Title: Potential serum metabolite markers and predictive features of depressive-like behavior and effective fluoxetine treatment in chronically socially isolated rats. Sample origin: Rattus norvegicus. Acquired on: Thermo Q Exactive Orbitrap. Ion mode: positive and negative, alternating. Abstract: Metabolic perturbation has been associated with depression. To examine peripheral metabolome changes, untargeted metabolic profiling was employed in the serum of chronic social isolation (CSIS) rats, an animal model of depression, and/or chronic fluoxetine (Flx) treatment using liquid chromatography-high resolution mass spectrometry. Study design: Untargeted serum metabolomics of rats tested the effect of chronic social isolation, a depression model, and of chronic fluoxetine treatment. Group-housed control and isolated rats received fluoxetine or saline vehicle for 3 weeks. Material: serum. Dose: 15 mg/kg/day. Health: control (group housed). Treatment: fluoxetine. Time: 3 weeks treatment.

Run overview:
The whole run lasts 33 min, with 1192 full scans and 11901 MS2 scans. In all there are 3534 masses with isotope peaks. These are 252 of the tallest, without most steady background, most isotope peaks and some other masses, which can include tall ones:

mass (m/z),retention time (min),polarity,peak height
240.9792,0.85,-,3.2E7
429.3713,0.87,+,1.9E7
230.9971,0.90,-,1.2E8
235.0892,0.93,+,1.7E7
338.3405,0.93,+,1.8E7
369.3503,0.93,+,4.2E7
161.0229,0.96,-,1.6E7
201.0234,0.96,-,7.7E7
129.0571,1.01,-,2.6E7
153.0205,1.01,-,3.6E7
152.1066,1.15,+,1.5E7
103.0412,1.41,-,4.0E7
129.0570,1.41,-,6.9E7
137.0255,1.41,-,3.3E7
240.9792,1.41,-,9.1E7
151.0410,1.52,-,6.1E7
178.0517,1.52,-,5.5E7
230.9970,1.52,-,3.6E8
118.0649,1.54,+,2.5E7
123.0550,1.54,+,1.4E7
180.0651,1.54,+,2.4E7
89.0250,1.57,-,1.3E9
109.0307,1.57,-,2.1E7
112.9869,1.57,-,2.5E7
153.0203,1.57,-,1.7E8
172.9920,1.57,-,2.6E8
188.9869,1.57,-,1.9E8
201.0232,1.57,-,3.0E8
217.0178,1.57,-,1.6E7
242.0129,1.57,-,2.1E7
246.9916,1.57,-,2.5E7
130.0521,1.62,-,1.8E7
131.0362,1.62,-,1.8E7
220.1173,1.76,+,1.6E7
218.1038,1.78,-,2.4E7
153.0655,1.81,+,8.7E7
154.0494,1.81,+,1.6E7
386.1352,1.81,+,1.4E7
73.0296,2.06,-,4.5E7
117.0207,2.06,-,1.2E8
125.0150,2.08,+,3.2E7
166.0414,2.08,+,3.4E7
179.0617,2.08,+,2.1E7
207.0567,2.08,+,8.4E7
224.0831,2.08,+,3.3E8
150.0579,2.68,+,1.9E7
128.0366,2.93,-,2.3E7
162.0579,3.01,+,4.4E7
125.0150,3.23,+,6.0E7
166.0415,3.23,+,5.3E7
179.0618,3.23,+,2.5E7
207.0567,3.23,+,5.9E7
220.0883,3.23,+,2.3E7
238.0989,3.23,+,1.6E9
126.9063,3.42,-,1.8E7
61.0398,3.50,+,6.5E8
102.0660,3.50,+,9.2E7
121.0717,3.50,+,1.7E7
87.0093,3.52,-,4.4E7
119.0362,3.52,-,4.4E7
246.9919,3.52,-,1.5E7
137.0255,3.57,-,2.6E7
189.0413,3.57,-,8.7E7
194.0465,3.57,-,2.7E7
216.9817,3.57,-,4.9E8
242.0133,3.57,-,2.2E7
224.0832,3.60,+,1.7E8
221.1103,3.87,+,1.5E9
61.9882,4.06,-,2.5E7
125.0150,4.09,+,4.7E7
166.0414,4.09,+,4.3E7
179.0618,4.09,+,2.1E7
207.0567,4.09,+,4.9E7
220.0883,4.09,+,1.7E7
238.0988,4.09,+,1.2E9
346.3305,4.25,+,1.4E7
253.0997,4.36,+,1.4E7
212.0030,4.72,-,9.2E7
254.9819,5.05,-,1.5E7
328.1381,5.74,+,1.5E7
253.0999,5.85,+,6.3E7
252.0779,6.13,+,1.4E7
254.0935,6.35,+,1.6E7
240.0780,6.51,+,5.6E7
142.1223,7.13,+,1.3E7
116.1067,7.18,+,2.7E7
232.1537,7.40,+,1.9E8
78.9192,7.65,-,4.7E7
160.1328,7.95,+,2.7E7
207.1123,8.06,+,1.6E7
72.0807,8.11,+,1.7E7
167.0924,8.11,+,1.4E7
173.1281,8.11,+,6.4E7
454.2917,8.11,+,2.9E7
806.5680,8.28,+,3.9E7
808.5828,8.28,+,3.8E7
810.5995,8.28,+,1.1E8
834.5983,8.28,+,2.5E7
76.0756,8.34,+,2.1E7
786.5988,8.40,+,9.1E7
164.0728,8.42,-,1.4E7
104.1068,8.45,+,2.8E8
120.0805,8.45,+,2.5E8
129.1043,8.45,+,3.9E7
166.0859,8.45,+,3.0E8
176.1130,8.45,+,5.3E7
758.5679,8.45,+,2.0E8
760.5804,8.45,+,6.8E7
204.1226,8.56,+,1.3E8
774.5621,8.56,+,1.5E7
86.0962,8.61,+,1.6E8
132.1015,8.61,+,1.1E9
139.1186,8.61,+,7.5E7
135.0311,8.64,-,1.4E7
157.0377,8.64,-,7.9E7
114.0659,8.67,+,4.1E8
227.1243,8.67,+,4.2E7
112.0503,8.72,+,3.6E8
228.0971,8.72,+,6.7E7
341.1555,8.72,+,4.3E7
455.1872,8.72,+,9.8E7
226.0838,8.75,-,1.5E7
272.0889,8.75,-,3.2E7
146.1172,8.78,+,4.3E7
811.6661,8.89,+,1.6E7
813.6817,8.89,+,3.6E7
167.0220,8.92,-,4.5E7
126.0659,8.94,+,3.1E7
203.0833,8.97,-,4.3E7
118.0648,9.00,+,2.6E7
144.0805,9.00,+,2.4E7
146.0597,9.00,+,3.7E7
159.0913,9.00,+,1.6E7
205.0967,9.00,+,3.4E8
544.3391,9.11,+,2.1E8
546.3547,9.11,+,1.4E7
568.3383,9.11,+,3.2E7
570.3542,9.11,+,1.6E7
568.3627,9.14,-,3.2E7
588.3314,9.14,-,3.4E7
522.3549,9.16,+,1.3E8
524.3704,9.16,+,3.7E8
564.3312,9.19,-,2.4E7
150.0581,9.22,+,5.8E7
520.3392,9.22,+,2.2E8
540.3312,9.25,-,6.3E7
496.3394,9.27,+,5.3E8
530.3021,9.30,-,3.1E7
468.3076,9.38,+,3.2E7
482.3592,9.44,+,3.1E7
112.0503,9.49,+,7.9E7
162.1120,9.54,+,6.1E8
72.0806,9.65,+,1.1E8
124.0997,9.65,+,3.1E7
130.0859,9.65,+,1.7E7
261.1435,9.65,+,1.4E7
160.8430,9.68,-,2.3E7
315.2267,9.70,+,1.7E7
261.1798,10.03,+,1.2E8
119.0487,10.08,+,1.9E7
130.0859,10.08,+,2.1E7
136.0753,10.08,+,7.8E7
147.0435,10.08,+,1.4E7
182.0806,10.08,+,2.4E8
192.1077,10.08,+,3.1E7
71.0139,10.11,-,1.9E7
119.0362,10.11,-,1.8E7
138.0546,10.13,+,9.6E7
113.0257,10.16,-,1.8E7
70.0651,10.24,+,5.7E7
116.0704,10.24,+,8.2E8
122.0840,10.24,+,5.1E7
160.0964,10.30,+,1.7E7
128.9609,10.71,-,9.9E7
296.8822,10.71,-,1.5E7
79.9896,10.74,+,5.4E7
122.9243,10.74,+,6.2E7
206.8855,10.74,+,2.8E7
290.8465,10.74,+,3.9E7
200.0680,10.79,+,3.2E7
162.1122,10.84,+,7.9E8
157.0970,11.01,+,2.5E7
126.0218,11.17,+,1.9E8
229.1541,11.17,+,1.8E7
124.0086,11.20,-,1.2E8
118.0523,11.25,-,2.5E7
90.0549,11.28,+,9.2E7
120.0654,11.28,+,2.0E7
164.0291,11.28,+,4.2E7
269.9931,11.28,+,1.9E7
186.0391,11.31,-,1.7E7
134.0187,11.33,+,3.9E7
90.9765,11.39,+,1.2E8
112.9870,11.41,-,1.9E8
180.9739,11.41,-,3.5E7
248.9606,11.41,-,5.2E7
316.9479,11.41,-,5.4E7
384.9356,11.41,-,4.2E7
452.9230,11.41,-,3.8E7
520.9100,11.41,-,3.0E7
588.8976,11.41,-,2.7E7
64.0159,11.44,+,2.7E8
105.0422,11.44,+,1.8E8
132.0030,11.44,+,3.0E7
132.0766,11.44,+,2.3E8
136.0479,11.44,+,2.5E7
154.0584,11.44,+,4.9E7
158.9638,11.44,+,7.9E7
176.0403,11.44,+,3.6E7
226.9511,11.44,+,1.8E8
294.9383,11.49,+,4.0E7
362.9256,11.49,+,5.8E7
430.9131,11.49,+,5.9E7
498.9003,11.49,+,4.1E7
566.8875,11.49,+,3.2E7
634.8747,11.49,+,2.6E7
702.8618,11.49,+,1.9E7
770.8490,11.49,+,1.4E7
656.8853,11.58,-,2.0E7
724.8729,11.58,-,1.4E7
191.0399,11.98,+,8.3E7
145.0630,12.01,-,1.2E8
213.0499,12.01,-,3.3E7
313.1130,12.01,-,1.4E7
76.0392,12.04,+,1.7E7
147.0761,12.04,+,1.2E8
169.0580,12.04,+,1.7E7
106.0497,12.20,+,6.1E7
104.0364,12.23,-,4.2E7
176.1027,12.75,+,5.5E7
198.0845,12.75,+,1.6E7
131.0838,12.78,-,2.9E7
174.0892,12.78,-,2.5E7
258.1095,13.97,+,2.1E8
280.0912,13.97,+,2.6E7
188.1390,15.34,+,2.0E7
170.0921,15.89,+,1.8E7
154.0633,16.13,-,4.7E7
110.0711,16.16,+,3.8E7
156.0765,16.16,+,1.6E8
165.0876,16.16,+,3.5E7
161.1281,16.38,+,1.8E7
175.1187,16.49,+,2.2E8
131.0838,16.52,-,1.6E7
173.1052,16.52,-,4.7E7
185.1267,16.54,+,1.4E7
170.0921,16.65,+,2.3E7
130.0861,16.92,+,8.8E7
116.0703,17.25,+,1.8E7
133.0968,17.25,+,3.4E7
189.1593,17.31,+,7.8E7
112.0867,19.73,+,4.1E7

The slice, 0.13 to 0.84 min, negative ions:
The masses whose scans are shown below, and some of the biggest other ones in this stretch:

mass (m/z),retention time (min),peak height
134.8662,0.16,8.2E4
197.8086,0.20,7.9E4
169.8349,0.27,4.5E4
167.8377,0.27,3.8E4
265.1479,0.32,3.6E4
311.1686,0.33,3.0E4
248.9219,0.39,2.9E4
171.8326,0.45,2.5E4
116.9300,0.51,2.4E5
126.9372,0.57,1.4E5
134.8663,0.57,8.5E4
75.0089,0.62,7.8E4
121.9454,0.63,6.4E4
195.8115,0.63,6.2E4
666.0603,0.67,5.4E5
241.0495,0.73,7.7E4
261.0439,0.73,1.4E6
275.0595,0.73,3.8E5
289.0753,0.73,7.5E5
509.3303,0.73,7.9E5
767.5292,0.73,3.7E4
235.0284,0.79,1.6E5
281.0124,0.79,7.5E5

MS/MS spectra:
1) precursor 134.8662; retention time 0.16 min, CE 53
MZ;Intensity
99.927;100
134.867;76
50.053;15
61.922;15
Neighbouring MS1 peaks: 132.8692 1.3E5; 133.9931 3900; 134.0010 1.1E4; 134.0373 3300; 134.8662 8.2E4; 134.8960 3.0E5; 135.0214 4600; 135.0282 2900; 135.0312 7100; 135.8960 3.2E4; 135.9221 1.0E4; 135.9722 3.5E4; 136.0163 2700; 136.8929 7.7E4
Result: Reads as inorganic or metal-containing ion. The spectrum may be mixed.

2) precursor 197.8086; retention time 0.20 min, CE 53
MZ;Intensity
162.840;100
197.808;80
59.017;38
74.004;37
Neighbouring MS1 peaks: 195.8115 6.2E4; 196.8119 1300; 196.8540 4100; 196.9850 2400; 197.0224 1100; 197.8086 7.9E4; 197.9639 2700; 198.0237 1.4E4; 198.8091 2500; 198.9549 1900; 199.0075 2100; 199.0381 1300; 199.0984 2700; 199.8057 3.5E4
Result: Reads as inorganic or metal-containing ion. This scan alone may not settle the call.

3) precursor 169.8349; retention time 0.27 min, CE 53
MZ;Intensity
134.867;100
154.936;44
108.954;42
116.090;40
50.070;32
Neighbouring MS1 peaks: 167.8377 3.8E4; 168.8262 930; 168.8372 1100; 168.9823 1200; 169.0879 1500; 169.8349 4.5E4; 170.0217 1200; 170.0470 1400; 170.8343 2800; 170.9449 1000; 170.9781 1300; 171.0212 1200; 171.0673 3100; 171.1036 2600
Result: Reads as inorganic or metal-containing ion.

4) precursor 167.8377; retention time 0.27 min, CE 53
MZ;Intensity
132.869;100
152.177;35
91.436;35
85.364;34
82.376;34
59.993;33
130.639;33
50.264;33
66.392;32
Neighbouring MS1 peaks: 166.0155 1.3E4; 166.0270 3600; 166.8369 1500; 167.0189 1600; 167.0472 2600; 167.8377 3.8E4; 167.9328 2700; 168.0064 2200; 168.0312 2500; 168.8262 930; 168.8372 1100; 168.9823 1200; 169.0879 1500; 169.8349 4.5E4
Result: Reads as inorganic or metal-containing ion. This scan alone may not settle the call.

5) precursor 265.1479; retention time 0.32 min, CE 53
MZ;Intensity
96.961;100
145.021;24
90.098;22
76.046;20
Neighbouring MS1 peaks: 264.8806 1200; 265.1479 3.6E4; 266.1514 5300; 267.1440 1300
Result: Best ion formula, uncertain: C12H25O4S-.
Candidates for C12H26O4S [M-H]-, with the chance of each: Dodecyl sulfate, CCCCCCCCCCCCOS(=O)(=O)O 0.34; other 0.66
Fragment ions: 96.961 = HO4S-

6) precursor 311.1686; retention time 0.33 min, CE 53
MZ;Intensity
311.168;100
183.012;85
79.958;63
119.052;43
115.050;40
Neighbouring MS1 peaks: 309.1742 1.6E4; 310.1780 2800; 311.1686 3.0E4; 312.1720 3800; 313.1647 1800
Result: C17H27O3S-; most likely C17H28O3S as [M-H]-. No structure assigned. Class: Benzene and substituted derivatives.
Candidates for C17H28O3S [M-H]-, with the chance of each: 4-undecan-3-ylbenzenesulfonic acid, CCCCCCCCC(CC)c1ccc(S(=O)(=O)O)cc1 0.12; C11-LAS, CCCCCCC(CCCC)c1ccc(S(=O)(=O)O)cc1 0.05; 4-undecan-6-ylbenzenesulfonic acid, CCCCCC(CCCCC)c1ccc(S(=O)(=O)O)cc1 0.04; other 0.79
Fragment ions: 183.012 = C8H7O3S-; 311.168 = precursor

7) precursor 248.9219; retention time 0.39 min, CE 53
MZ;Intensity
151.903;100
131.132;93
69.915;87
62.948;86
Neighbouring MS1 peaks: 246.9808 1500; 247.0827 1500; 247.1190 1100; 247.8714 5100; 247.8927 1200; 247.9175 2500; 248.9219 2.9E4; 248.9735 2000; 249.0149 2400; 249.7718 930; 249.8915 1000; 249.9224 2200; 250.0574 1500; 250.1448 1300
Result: Reads as inorganic or metal-containing ion.

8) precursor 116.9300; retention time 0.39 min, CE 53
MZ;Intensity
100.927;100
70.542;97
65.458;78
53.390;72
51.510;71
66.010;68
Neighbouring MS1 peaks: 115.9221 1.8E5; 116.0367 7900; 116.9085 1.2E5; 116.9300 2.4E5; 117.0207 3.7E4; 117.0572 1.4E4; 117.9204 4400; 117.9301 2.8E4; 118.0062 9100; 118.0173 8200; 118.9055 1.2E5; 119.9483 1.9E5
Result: Reads as inorganic or metal-containing ion. This scan alone may not settle the call.

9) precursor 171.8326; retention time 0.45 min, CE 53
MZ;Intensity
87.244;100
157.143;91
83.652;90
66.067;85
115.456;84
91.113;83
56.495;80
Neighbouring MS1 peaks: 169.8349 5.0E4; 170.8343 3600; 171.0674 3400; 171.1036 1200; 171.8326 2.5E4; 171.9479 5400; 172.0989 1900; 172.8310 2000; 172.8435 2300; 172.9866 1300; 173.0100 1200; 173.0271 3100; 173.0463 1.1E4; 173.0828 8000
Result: Reads as inorganic or metal-containing ion. This scan alone may not settle the call.

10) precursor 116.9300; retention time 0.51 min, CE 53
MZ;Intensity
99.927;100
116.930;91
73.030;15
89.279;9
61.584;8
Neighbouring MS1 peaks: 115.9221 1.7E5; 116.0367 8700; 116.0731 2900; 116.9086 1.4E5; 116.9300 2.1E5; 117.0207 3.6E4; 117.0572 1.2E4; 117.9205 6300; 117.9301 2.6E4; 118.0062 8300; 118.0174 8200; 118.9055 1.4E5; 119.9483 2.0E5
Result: Reads as inorganic or metal-containing ion. This scan alone may not settle the call. The spectrum may be mixed.

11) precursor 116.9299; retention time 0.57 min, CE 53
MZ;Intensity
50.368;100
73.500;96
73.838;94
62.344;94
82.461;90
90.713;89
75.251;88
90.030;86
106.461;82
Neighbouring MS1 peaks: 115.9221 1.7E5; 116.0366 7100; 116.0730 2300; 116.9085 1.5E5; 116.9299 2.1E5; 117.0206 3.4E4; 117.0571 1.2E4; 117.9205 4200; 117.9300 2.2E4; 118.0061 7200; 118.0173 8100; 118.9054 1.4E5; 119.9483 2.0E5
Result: Reads as inorganic or metal-containing ion. This scan alone may not settle the call. The spectrum may be mixed.

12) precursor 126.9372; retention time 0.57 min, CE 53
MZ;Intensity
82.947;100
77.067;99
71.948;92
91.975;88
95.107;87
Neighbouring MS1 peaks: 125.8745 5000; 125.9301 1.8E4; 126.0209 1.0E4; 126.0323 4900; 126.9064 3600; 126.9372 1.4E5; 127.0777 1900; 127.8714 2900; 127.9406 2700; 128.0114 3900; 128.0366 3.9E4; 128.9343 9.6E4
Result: Reads as inorganic or metal-containing ion.

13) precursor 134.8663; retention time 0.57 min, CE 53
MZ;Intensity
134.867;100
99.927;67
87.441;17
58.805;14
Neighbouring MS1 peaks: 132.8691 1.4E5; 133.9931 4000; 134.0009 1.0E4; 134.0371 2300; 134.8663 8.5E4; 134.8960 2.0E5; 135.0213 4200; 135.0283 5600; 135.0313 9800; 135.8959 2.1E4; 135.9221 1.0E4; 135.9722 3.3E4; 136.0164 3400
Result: Reads as inorganic or metal-containing ion. This scan alone may not settle the call. The spectrum may be mixed.

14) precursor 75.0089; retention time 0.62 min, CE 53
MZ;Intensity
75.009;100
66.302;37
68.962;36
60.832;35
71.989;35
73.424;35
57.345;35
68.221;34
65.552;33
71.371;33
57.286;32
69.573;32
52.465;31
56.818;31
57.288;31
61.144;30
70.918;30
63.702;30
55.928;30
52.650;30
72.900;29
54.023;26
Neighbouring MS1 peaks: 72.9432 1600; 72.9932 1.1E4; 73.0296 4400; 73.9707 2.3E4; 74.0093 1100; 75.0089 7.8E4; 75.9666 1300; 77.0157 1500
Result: Reads as inorganic or metal-containing ion.

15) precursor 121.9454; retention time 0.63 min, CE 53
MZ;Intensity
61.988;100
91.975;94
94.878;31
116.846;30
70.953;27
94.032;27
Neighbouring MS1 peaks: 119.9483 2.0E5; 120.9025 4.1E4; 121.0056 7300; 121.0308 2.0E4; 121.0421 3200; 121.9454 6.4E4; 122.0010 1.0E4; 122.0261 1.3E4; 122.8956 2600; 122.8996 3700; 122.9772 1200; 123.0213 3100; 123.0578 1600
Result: Reads as inorganic or metal-containing ion.

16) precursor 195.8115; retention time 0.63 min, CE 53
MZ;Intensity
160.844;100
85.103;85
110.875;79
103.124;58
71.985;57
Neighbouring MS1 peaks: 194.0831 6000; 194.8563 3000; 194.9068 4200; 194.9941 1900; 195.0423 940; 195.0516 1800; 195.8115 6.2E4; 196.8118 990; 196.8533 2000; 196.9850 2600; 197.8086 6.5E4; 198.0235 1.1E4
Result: Reads as inorganic or metal-containing ion.

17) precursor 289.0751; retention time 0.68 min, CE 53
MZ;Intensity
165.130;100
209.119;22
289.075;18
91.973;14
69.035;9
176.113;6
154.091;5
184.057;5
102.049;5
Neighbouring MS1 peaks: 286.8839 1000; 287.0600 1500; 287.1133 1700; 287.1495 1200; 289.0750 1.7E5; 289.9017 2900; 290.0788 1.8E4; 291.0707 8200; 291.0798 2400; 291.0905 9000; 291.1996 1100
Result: Best ion formula, uncertain: C12H17O6S-. This scan alone may not settle the call.
Fragment ions: 69.035 = C4H5O-; 165.130 = C11H17O-; 209.119 = C12H17O3- (SO3 lost); 289.075 = precursor

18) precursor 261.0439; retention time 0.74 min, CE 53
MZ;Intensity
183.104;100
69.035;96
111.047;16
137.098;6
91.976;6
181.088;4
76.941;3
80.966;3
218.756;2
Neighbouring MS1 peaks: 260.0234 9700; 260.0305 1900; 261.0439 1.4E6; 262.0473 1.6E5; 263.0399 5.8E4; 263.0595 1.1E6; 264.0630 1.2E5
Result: Best ion formula, uncertain: C10H13O6S-. This scan alone may not settle the call.

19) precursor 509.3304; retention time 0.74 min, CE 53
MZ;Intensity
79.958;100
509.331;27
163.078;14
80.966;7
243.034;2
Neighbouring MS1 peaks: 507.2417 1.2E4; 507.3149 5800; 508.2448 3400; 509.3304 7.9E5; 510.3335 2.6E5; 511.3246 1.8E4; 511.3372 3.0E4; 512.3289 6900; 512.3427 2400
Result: C29H49O5S-; most likely C29H50O5S as [M-H]-. No structure assigned. Class: Prenol lipids.
Candidates for C29H50O5S [M-H]-, with the chance of each: Cc1c(C)c2c(c(C)c1OS(=O)(=O)O)CCC(C)(CCCC(C)CCCC(C)CCCC(C)C)O2 (in silico) 0.21; other 0.79
Fragment ions: 80.966 = HO3S-; 163.078 = C10H11O2-; 509.331 = precursor

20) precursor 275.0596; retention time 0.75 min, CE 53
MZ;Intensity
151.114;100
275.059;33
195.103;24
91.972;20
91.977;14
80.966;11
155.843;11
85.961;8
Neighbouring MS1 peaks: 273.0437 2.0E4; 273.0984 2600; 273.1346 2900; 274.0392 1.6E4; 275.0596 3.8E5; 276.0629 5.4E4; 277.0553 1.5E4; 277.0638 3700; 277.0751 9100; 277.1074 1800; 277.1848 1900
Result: Best ion formula, uncertain: C11H15O6S-. This scan alone may not settle the call.
Fragment ions: 80.966 = HO3S-; 151.114 = C10H15O-; 195.103 = C11H15O3- (SO3 lost); 275.059 = precursor

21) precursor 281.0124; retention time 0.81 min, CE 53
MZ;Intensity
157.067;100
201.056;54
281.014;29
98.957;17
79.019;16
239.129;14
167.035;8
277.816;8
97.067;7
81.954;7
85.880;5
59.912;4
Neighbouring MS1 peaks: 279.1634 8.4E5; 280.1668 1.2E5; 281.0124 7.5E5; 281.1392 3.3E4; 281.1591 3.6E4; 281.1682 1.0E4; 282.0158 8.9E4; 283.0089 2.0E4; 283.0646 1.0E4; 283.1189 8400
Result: Best ion formula, uncertain: C12H9O6S-.
Fragment ions: 79.019 = C5H3O-; 157.067 = C11H9O-; 167.035 = C8H7O4-; 201.056 = C12H9O3- (SO3 lost); 281.014 = precursor

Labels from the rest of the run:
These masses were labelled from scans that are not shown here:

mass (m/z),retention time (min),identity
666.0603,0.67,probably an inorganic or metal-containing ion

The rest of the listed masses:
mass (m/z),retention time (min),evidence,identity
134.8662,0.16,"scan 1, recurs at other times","probably an inorganic or metal-containing ion (perhaps background, or a peak's tail)"
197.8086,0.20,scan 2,probably an inorganic or metal-containing ion
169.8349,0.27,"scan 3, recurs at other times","probably an inorganic or metal-containing ion (perhaps background, or a peak's tail)"
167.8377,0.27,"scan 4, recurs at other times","probably an inorganic or metal-containing ion (perhaps background, or a peak's tail)"
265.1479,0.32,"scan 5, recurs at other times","tentatively C12H25O4S- (perhaps background, or a peak's tail)"
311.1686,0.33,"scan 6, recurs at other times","probably C17H28O3S [M-H]- (perhaps background, or a peak's tail)"
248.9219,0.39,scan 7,probably an inorganic or metal-containing ion
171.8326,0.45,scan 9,probably an inorganic or metal-containing ion
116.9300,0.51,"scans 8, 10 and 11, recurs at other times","probably an inorganic or metal-containing ion (perhaps background, or a peak's tail)"
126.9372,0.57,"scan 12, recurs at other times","probably an inorganic or metal-containing ion (perhaps background, or a peak's tail)"
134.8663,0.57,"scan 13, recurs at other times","probably an inorganic or metal-containing ion (perhaps background, or a peak's tail)"
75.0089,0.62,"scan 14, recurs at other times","probably an inorganic or metal-containing ion (perhaps background, or a peak's tail)"
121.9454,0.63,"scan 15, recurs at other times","probably an inorganic or metal-containing ion (perhaps background, or a peak's tail)"
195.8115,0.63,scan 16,probably an inorganic or metal-containing ion
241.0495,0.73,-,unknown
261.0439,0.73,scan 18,tentatively C10H13O6S-
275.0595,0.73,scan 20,tentatively C11H15O6S-
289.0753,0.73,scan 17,tentatively C12H17O6S-
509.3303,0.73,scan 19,probably C29H50O5S [M-H]-
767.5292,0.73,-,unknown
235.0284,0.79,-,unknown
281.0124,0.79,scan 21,tentatively C12H9O6S-